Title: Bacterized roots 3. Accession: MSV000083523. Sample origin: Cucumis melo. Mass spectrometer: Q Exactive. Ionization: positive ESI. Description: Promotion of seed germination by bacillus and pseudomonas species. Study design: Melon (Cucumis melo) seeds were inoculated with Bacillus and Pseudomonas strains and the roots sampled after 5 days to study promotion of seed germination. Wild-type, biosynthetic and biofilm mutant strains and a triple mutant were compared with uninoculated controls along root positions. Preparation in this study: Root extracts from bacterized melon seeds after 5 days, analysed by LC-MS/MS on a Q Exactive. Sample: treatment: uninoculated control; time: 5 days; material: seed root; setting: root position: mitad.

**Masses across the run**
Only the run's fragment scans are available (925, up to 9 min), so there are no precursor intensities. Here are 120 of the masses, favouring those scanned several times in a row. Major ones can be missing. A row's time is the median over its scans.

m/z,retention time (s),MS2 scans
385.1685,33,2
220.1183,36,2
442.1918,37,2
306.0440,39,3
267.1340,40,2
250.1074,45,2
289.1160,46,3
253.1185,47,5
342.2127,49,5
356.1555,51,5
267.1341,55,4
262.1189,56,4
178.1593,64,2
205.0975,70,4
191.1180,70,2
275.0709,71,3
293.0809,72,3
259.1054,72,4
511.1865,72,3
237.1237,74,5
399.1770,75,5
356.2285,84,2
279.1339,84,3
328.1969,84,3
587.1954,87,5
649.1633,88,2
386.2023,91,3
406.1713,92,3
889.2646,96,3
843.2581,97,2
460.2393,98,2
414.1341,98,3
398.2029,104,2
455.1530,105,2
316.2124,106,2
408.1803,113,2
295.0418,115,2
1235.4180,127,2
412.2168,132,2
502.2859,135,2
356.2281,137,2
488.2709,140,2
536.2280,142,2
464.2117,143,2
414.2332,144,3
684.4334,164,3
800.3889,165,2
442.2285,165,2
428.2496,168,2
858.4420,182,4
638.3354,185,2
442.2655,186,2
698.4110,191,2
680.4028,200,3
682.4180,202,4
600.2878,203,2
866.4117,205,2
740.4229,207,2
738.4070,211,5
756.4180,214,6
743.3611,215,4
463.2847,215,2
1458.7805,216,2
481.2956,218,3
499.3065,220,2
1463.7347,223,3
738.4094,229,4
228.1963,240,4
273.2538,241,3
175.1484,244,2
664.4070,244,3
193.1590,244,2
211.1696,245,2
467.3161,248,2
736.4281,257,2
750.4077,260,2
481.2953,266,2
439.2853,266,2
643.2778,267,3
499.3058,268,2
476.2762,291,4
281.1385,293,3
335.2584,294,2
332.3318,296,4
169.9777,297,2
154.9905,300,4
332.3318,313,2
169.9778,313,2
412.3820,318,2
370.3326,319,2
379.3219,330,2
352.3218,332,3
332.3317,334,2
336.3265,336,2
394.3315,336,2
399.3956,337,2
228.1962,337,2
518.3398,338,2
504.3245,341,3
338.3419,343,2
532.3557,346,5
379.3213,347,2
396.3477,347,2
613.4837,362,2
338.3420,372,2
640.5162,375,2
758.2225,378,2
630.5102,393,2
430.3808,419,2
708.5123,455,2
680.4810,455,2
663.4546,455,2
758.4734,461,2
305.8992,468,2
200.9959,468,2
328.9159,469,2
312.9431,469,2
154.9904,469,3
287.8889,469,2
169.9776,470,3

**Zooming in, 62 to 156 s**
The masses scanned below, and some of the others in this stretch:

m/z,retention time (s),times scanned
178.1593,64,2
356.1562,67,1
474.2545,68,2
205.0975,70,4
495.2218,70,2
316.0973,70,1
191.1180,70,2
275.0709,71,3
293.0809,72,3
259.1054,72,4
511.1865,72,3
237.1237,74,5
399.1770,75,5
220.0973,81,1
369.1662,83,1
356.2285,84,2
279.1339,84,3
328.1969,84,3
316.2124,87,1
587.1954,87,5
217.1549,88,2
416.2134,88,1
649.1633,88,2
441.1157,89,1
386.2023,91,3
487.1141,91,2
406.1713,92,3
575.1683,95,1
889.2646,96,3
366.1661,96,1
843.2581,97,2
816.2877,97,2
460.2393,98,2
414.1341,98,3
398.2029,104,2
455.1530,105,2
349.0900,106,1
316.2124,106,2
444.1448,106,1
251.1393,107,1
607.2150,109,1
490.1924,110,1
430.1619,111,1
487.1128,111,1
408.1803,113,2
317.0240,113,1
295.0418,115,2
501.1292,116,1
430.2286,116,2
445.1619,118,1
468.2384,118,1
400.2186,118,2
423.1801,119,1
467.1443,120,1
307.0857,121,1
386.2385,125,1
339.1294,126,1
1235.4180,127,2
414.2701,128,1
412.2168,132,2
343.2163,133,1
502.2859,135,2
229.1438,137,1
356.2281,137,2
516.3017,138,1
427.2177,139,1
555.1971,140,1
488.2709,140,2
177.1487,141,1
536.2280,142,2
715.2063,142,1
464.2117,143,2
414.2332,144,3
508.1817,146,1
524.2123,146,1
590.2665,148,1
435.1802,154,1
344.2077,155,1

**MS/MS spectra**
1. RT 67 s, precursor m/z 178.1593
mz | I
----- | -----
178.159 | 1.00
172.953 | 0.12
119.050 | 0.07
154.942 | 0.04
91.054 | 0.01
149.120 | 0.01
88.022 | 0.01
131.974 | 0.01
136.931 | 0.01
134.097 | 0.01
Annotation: Best ion formula, uncertain: C12H20N+. This spectrum alone may not be enough to confirm it.

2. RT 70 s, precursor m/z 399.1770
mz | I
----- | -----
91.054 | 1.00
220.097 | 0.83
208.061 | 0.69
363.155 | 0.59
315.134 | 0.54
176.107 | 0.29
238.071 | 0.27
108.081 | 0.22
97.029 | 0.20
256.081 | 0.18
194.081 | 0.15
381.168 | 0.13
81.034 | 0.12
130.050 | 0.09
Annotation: Likely metal adduct ion.

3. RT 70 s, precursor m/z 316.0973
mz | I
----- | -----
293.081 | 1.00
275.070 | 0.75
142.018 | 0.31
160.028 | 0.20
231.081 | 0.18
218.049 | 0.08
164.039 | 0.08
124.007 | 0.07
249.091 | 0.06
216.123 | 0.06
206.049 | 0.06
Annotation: Likely calcium adduct ion: CaC16H20O4+.

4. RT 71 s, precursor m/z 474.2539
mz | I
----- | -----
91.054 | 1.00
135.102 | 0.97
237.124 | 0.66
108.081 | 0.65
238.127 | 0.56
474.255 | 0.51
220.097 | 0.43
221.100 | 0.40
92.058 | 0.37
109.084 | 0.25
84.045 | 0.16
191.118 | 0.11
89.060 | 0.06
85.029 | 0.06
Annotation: By mass alone: 135.102 C6H15O3+, 108.081 C7H10N+, 91.054 C7H7+, 89.060 C4H9O2+, 85.029 C4H5O2+, 84.045 C4H6NO+. Often a marker: 91.054 (benzyl or tropylium), 84.045 (glutamate or glutamine fragment); isomers are possible.

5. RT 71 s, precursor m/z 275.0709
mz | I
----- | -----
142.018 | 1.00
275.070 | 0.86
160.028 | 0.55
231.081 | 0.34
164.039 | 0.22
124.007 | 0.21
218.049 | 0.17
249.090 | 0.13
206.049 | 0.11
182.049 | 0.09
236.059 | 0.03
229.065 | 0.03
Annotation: Likely calcium adduct ion: CaC12H15N2O3+.

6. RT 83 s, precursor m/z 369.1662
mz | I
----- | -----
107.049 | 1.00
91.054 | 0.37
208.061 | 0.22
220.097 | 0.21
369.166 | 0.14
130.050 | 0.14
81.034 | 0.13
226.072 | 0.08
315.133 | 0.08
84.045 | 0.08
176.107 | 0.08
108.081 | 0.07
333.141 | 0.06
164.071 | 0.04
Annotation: Ion C17H25N2O7+, likely [M+H]+ of C17H24N2O7; structure open.
Assigned peaks: 369.166 = C17H25N2O7+ precursor; 315.133 = C17H19N2O4+ (loss of 3 H2O); 226.072 = C10H12NO5+; 220.097 = C12H14NO3+; 208.061 = C10H10NO4+; 176.107 = C11H14NO+; 130.050 = C5H8NO3+; 108.081 = C7H10N+; 107.049 = C7H7O+; 91.054 = C7H7+; 84.045 = C4H6NO+; 81.034 = C5H5O+

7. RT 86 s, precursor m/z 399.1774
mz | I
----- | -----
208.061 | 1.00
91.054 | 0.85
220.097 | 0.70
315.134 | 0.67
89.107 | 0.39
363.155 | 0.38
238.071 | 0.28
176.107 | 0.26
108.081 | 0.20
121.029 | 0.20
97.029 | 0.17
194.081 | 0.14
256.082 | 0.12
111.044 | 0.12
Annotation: Likely metal adduct ion.

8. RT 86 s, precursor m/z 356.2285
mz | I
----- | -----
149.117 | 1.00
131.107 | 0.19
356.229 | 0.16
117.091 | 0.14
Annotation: Formula candidates: C15H34NO8+ 0.77. Top candidate: [M+NH4]+ of C15H30O8. If C15H34NO8+: peaks explained: 149.117 C7H17O3+, 131.107 C7H15O2+, 117.091 C6H13O2+.

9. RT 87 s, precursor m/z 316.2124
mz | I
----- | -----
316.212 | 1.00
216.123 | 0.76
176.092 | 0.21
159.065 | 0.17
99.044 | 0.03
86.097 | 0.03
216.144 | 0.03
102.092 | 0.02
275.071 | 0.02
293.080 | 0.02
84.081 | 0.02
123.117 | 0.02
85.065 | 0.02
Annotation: Tentatively COC(=O)CCC(=O)OCCN1C(C)(C)CC(O)CC1(C)C (C16H29NO5, [M+H]+).
Ranked candidates for C16H29NO5 [M+H]+: COC(=O)CCC(=O)OCCN1C(C)(C)CC(O)CC1(C)C 65%; C=C(CC(=O)OC)OOCCN1C(C)(C)CC(O)CC1(C)C 6%; COC(=O)CCC(=O)OCCN1C(C)(C)CCC(O)C1(C)C 3%; none of these 26%
Assigned peaks: 316.212 = C16H30NO5+ precursor; 216.123 = C10H18NO4+; 176.092 = C7H14NO4+; 159.065 = C7H11O4+; 99.044 = C5H7O2+

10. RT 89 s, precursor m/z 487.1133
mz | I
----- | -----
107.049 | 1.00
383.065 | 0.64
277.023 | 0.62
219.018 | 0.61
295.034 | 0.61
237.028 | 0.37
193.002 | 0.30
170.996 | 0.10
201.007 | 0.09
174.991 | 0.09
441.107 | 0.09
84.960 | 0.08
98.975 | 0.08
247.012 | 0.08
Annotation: By mass alone: 107.049 C7H7O+. Formula candidates: C18H23N4O10S+ 0.39.

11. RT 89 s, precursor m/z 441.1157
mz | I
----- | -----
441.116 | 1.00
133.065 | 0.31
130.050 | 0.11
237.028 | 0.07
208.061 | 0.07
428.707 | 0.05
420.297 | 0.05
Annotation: By mass alone: 130.050 C5H8NO3+.

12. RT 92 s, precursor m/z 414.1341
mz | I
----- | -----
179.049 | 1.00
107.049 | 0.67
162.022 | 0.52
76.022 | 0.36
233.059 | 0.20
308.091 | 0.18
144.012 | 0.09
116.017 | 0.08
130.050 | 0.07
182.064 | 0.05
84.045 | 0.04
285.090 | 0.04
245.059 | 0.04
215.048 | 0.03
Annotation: Tentatively S-(4-Hydroxybenzyl)glutathione, NC(CCC(=O)NC(CSCc1ccc(O)cc1)C(=O)NCC(=O)O)C(=O)O or a related isomer (C17H23N3O7S, [M+H]+). Likely class: Carboxylic acids and derivatives.
Ranked candidates for C17H23N3O7S [M+H]+: S-(4-Hydroxybenzyl)glutathione, NC(CCC(=O)NC(CSCc1ccc(O)cc1)C(=O)NCC(=O)O)C(=O)O 17%; NC(CCC(=O)NC(CSCc1ccccc1O)C(=O)NCC(=O)O)C(=O)O 3%; none of these 80%
Assigned peaks: 308.091 = C10H18N3O6S+; 182.064 = C9H12NOS+; 162.022 = C5H8NO3S+; 144.012 = C5H6NO2S+; 130.050 = C5H8NO3+; 116.017 = C4H6NOS+; 107.049 = C7H7O+; 84.045 = C4H6NO+; 76.022 = C2H6NS+

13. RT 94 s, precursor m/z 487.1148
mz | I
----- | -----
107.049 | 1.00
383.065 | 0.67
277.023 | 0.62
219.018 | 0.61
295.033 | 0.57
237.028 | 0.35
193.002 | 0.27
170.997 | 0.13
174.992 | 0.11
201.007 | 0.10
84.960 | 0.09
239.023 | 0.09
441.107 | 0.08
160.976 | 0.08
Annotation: By mass alone: 107.049 C7H7O+. Formula candidates: C18H23N4O10S+ 0.13.

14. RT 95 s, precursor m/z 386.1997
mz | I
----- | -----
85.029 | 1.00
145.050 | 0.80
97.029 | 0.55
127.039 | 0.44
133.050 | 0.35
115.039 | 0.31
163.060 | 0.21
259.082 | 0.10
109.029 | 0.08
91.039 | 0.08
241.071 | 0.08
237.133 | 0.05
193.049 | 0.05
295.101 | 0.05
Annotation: Formula candidates: C19H32NO5S+ 0.69. Top candidate: [M+H]+ of C19H31NO5S. If C19H32NO5S+: fragment formulas: 193.049 C10H9O4+, 163.060 C6H11O5+, 145.050 C6H9O4+, 133.050 C5H9O4+, 127.039 C6H7O3+, 115.039 C5H7O3+, 109.029 C6H5O2+, 97.029 C5H5O2+, 91.039 C3H7O3+, 85.029 C4H5O2+.

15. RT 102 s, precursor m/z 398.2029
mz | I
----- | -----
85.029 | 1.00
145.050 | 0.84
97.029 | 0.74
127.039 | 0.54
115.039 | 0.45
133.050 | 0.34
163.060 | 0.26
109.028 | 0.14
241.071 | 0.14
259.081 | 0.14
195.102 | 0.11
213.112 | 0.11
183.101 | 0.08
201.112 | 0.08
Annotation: Tentatively C=C(C)CCOC1OC(COC2OCC(O)C(O)C2O)C(O)C(O)C1O or a related isomer (C16H28O10, [M+NH4]+). Likely class: Fatty Acyls.
Ranked candidates for C16H28O10 [M+NH4]+: C=C(C)CCOC1OC(COC2OCC(O)C(O)C2O)C(O)C(O)C1O 8%; C=C(C)CCOC1OC(COC2OC(CO)C(O)C2O)C(O)C(O)C1O 5%; CCC=CCOC1OC(COC2OCC(O)C(O)C2O)C(O)C(O)C1O 5%; none of these 82%
Assigned peaks: 213.112 = C11H17O4+; 201.112 = C10H17O4+; 195.102 = C11H15O3+; 183.101 = C10H15O3+; 163.060 = C6H11O5+; 145.050 = C6H9O4+; 133.050 = C5H9O4+; 127.039 = C6H7O3+; 115.039 = C5H7O3+; 109.028 = C6H5O2+; 97.029 = C5H5O2+; 85.029 = C4H5O2+

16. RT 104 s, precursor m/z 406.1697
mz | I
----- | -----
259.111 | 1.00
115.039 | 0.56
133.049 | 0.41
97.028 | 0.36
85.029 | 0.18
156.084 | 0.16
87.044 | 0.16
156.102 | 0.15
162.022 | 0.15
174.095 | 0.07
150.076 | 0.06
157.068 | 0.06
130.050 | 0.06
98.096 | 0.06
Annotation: By mass alone: 156.102 C8H14NO2+, 130.050 C5H8NO3+, 115.039 C5H7O3+, 98.096 C6H12N+, 97.028 C5H5O2+, 87.044 C4H7O2+, 85.029 C4H5O2+. Formula candidates: C21H28NO5S+ 0.38.

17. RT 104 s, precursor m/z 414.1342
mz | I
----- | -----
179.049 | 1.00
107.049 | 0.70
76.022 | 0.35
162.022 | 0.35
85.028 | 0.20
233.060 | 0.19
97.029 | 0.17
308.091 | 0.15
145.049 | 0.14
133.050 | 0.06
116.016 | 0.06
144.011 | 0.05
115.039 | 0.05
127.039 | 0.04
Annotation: Tentatively S-(4-Hydroxybenzyl)glutathione, NC(CCC(=O)NC(CSCc1ccc(O)cc1)C(=O)NCC(=O)O)C(=O)O or a related isomer (C17H23N3O7S, [M+H]+). Likely class: Carboxylic acids and derivatives.
Ranked candidates for C17H23N3O7S [M+H]+: S-(4-Hydroxybenzyl)glutathione, NC(CCC(=O)NC(CSCc1ccc(O)cc1)C(=O)NCC(=O)O)C(=O)O 16%; NC(CCC(=O)NC(CSCc1ccccc1O)C(=O)NCC(=O)O)C(=O)O 3%; none of these 81%
Assigned peaks: 308.091 = C10H18N3O6S+; 162.022 = C5H8NO3S+; 145.049 = C6H9O4+; 144.011 = C5H6NO2S+; 133.050 = C5H9O4+; 116.016 = C4H6NOS+; 115.039 = C5H7O3+; 107.049 = C7H7O+; 97.029 = C5H5O2+; 85.028 = C4H5O2+; 76.022 = C2H6NS+

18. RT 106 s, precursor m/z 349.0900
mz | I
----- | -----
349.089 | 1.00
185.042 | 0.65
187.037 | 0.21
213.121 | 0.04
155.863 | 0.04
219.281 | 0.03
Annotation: Tentatively Coumaroyl Hexoside, O=C(C=Cc1ccc(O)cc1)OC1OC(CO)C(O)C(O)C1O or a related isomer (C15H18O8, [M+Na]+).
Ranked candidates for C15H18O8 [M+Na]+: Coumaroyl Hexoside, O=C(C=Cc1ccc(O)cc1)OC1OC(CO)C(O)C(O)C1O 13%; O=C(C=Cc1ccccc1O)OC1OC(CO)C(O)C(O)C1O 4%; O=C(O)C=Cc1ccc(OC2OC(CO)C(O)C(O)C2O)cc1 3%; none of these 80%
Assigned peaks: 349.089 = C15H18NaO8+ precursor; 187.037 = C9H8NaO3+; 185.042 = C6H10NaO5+

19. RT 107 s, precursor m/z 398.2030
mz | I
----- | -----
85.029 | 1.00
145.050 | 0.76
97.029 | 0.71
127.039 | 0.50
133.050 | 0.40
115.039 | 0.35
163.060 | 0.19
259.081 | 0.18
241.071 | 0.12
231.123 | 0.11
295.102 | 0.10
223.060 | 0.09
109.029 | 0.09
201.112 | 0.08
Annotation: Tentatively C=C(C)CCOC1OC(COC2OCC(O)C(O)C2O)C(O)C(O)C1O or a related isomer (C16H28O10, [M+NH4]+). Likely class: Fatty Acyls.
Ranked candidates for C16H28O10 [M+NH4]+: C=C(C)CCOC1OC(COC2OCC(O)C(O)C2O)C(O)C(O)C1O 8%; C=C(C)CCOC1OC(COC2OC(CO)C(O)C2O)C(O)C(O)C1O 5%; CCC=CCOC1OC(COC2OCC(O)C(O)C2O)C(O)C(O)C1O 5%; none of these 82%
Assigned peaks: 295.102 = C11H19O9+; 231.123 = C11H19O5+; 201.112 = C10H17O4+; 163.060 = C6H11O5+; 145.050 = C6H9O4+; 133.050 = C5H9O4+; 127.039 = C6H7O3+; 115.039 = C5H7O3+; 109.029 = C6H5O2+; 97.029 = C5H5O2+; 85.029 = C4H5O2+

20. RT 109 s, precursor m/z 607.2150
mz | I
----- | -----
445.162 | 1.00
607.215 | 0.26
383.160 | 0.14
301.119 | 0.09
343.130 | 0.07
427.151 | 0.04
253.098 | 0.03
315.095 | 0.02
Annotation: Precursor loses C6H10O5 to 445.162. Formula candidates: C28H35N2O13+ 0.45.

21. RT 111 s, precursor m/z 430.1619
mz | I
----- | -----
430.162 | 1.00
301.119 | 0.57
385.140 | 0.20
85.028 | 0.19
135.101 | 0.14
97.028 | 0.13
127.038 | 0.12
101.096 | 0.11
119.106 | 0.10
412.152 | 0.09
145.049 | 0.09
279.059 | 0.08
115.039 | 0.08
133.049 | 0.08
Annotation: Tentatively CCCCCC(O)SCC(NC(=O)CCC(N)C(=O)O)C(=O)NCC(=O)O or a related isomer (C16H29N3O7S, [M+Na]+).
Assigned peaks: 430.162 = C16H29N3NaO7S+ precursor; 412.152 = C16H27N3NaO6S+ (loss of H2O); 385.140 = C15H26N2NaO6S+ (loss of CH3NO); 301.119 = C11H22N2NaO4S+; 145.049 = C6H9O4+; 135.101 = C6H15O3+; 133.049 = C5H9O4+; 127.038 = C6H7O3+; 119.106 = C6H15O2+; 115.039 = C5H7O3+; 101.096 = C6H13O+; 97.028 = C5H5O2+; 85.028 = C4H5O2+

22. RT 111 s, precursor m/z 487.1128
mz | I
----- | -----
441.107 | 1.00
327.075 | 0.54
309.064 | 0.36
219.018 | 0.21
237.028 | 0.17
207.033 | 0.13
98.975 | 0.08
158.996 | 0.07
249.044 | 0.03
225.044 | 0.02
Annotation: Likely metal adduct ion.

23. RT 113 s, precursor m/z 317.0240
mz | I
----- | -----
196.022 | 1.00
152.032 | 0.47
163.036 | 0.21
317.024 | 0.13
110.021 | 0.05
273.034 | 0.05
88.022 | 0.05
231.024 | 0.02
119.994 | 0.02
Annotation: Best ion formula, uncertain: C9H14N2NaO5S2+.
Assigned peaks: 317.024 = C9H14N2NaO5S2+ precursor; 273.034 = C8H14N2NaO3S2+ (loss of CO2); 152.032 = C5H7NNaO3+; 110.021 = C3H5NNaO2+; 88.022 = C3H6NS+

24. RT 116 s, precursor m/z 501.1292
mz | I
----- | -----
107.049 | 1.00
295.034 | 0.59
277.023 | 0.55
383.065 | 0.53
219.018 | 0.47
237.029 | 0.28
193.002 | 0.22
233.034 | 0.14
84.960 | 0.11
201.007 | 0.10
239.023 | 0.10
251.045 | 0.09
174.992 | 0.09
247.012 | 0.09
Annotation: Likely metal adduct ion.

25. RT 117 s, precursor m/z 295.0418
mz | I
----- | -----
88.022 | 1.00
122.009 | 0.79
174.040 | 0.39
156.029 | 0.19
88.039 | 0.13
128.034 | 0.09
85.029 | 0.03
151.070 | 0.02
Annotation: Best ion formula, uncertain: C9H15N2O5S2+. This ion alone may not settle the call.
Assigned peaks: 156.029 = C6H6NO4+; 128.034 = C5H6NO3+; 88.039 = C3H6NO2+; 88.022 = C3H6NS+

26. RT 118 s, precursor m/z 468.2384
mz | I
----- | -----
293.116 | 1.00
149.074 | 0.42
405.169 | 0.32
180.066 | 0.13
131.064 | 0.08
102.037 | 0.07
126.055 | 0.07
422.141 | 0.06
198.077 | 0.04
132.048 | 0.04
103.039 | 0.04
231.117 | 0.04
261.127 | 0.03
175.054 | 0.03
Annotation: Formula candidates: C19H38N3O8S+ 0.57. If C19H38N3O8S+: peaks explained: 405.169 C17H29N2O7S+, 293.116 C11H21N2O5S+, 198.077 C9H12NO4+, 180.066 C9H10NO3+, 149.074 C5H13N2OS+, 132.048 C5H10NOS+, 131.064 C5H11N2S+, 126.055 C6H8NO2+, 102.037 C4H8NS+.

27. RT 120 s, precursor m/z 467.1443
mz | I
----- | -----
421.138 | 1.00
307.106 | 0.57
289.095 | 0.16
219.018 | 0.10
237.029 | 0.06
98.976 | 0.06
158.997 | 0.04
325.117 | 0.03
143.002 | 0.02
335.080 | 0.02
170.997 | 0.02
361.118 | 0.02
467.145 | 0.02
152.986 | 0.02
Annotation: Likely metal adduct ion.

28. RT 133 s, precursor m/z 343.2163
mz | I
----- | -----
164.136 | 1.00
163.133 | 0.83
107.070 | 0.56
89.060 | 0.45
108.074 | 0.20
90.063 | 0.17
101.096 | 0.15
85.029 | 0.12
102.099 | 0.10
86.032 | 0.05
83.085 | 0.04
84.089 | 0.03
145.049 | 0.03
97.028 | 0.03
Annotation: Best ion formula, uncertain: C14H32NO8+. The selected precursor is its M+1 isotope peak.

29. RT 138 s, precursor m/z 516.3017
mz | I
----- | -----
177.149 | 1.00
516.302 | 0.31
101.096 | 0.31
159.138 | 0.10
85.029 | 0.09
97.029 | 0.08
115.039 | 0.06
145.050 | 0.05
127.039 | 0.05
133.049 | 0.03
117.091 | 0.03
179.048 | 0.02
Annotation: Ion C22H46NO12+, likely [M+NH4]+ of C22H42O12; structure open.
Assigned peaks: 516.302 = C22H46NO12+ precursor; 177.149 = C9H21O3+; 159.138 = C9H19O2+; 145.050 = C6H9O4+; 127.039 = C6H7O3+; 115.039 = C5H7O3+; 101.096 = C6H13O+; 97.029 = C5H5O2+; 85.029 = C4H5O2+

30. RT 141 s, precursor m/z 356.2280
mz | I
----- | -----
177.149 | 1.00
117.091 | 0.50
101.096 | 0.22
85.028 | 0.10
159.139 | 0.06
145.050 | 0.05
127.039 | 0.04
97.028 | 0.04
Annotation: Ion C15H34NO8+, likely [M+NH4]+ of C15H30O8; structure open.
Assigned peaks: 177.149 = C9H21O3+; 159.139 = C9H19O2+; 145.050 = C6H9O4+; 127.039 = C6H7O3+; 117.091 = C6H13O2+; 101.096 = C6H13O+; 85.028 = C4H5O2+

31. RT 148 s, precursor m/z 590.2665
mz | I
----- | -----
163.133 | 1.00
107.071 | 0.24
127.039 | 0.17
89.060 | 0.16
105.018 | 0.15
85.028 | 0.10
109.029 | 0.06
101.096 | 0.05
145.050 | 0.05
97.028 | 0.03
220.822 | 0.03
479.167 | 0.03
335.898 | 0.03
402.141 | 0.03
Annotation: Best ion formula, uncertain: C23H44NO16+.
Assigned peaks: 163.133 = C8H19O3+; 145.050 = C6H9O4+; 127.039 = C6H7O3+; 109.029 = C6H5O2+; 107.071 = C4H11O3+; 105.018 = C3H5O4+; 101.096 = C6H13O+; 89.060 = C4H9O2+; 85.028 = C4H5O2+

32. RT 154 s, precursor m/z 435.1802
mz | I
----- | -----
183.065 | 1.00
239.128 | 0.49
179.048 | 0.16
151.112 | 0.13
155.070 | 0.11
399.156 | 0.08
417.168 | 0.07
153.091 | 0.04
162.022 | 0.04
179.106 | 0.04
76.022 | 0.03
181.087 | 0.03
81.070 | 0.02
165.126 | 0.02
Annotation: By mass alone: 151.112 C10H15O+. Formula candidates: C18H31N2O8S+ 0.38.

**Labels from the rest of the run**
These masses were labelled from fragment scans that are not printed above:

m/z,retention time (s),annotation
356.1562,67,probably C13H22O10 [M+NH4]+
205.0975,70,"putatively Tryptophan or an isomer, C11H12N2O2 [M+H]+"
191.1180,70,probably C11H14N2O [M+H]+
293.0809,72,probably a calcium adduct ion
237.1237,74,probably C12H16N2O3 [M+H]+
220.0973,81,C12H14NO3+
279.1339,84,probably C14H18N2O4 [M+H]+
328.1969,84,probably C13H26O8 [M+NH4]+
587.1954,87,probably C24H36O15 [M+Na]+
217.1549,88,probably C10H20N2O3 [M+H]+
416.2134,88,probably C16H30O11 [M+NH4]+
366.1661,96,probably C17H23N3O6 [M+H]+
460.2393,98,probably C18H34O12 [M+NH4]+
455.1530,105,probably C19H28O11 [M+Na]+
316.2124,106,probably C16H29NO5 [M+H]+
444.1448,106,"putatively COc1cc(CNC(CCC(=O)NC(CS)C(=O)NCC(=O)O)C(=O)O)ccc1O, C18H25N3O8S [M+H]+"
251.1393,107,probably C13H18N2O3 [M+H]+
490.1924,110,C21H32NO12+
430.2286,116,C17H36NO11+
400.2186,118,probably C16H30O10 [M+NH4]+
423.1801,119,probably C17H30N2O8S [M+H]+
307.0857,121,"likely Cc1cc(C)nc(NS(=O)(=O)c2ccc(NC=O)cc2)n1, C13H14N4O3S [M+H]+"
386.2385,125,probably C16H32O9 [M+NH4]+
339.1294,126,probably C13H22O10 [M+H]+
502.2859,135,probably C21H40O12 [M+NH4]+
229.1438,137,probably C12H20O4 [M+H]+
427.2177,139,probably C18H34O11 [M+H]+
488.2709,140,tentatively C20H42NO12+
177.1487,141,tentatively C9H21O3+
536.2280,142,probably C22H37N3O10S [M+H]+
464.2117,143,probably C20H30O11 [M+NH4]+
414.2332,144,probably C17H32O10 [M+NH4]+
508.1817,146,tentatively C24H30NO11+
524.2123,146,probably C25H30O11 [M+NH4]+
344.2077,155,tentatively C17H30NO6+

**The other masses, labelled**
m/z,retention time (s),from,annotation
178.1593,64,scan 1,tentatively C12H20N+
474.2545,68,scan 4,unassigned
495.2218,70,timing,probably [2M+Na]+ of the molecule that gives 237.1237 (C12H16N2O3)
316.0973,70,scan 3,probably a calcium adduct ion
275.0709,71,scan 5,probably a calcium adduct ion
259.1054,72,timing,probably [M+Na]+ of the molecule that gives 237.1237 (C12H16N2O3)
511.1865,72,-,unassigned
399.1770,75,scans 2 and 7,probably a metal adduct ion
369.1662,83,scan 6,probably C17H24N2O7 [M+H]+
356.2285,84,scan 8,unassigned
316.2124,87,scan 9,"tentatively COC(=O)CCC(=O)OCCN1C(C)(C)CC(O)CC1(C)C, C16H29NO5 [M+H]+, usually a lab contaminant"
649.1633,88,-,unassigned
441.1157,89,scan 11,unassigned
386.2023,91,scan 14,unassigned
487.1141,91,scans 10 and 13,unassigned
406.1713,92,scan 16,unassigned
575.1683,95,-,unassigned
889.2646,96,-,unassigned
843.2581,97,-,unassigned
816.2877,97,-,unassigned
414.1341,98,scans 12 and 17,"tentatively S-(4-Hydroxybenzyl)glutathione or an isomer, C17H23N3O7S [M+H]+"
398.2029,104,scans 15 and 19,"tentatively C=C(C)CCOC1OC(COC2OCC(O)C(O)C2O)C(O)C(O)C1O or an isomer, C16H28O10 [M+NH4]+"
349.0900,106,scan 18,"tentatively Coumaroyl Hexoside or an isomer, C15H18O8 [M+Na]+"
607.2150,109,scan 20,unassigned
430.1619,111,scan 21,"tentatively CCCCCC(O)SCC(NC(=O)CCC(N)C(=O)O)C(=O)NCC(=O)O or an isomer, C16H29N3O7S [M+Na]+"
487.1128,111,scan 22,probably a metal adduct ion
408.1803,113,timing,probably [M+H]+ of the molecule that gives 430.1619 (C16H29N3O7S)
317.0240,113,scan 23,tentatively C9H14N2NaO5S2+
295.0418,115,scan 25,tentatively C9H15N2O5S2+
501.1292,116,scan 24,probably a metal adduct ion
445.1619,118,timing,probably [M+Na]+ of the molecule that gives 423.1801 (C17H30N2O8S)
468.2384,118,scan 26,unassigned
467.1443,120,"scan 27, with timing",probably [M+2Na-H]+ of the molecule that gives 423.1801 (C17H30N2O8S)
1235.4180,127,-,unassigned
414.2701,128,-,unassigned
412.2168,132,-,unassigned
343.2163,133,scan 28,perhaps an isotope peak of C14H32NO8+
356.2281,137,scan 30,probably C15H30O8 [M+NH4]+
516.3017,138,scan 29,probably C22H42O12 [M+NH4]+
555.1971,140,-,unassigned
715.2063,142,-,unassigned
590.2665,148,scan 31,tentatively C23H44NO16+
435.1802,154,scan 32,unassigned

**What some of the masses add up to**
- At 74 s, 3 masses probably come from one molecule, C12H16N2O3: 237.1237 [M+H]+, 259.1054 [M+Na]+ and 495.2218 [2M+Na]+.
- At 111 s, 2 masses probably come from one molecule, tentatively CCCCCC(O)SCC(NC(=O)CCC(N)C(=O)O)C(=O)NCC(=O)O or an isomer (C16H29N3O7S): 430.1619 [M+Na]+ and 408.1803 [M+H]+.
- At 119 s, 3 masses probably come from one molecule, C17H30N2O8S: 423.1801 [M+H]+, 445.1619 [M+Na]+ and 467.1443 [M+2Na-H]+.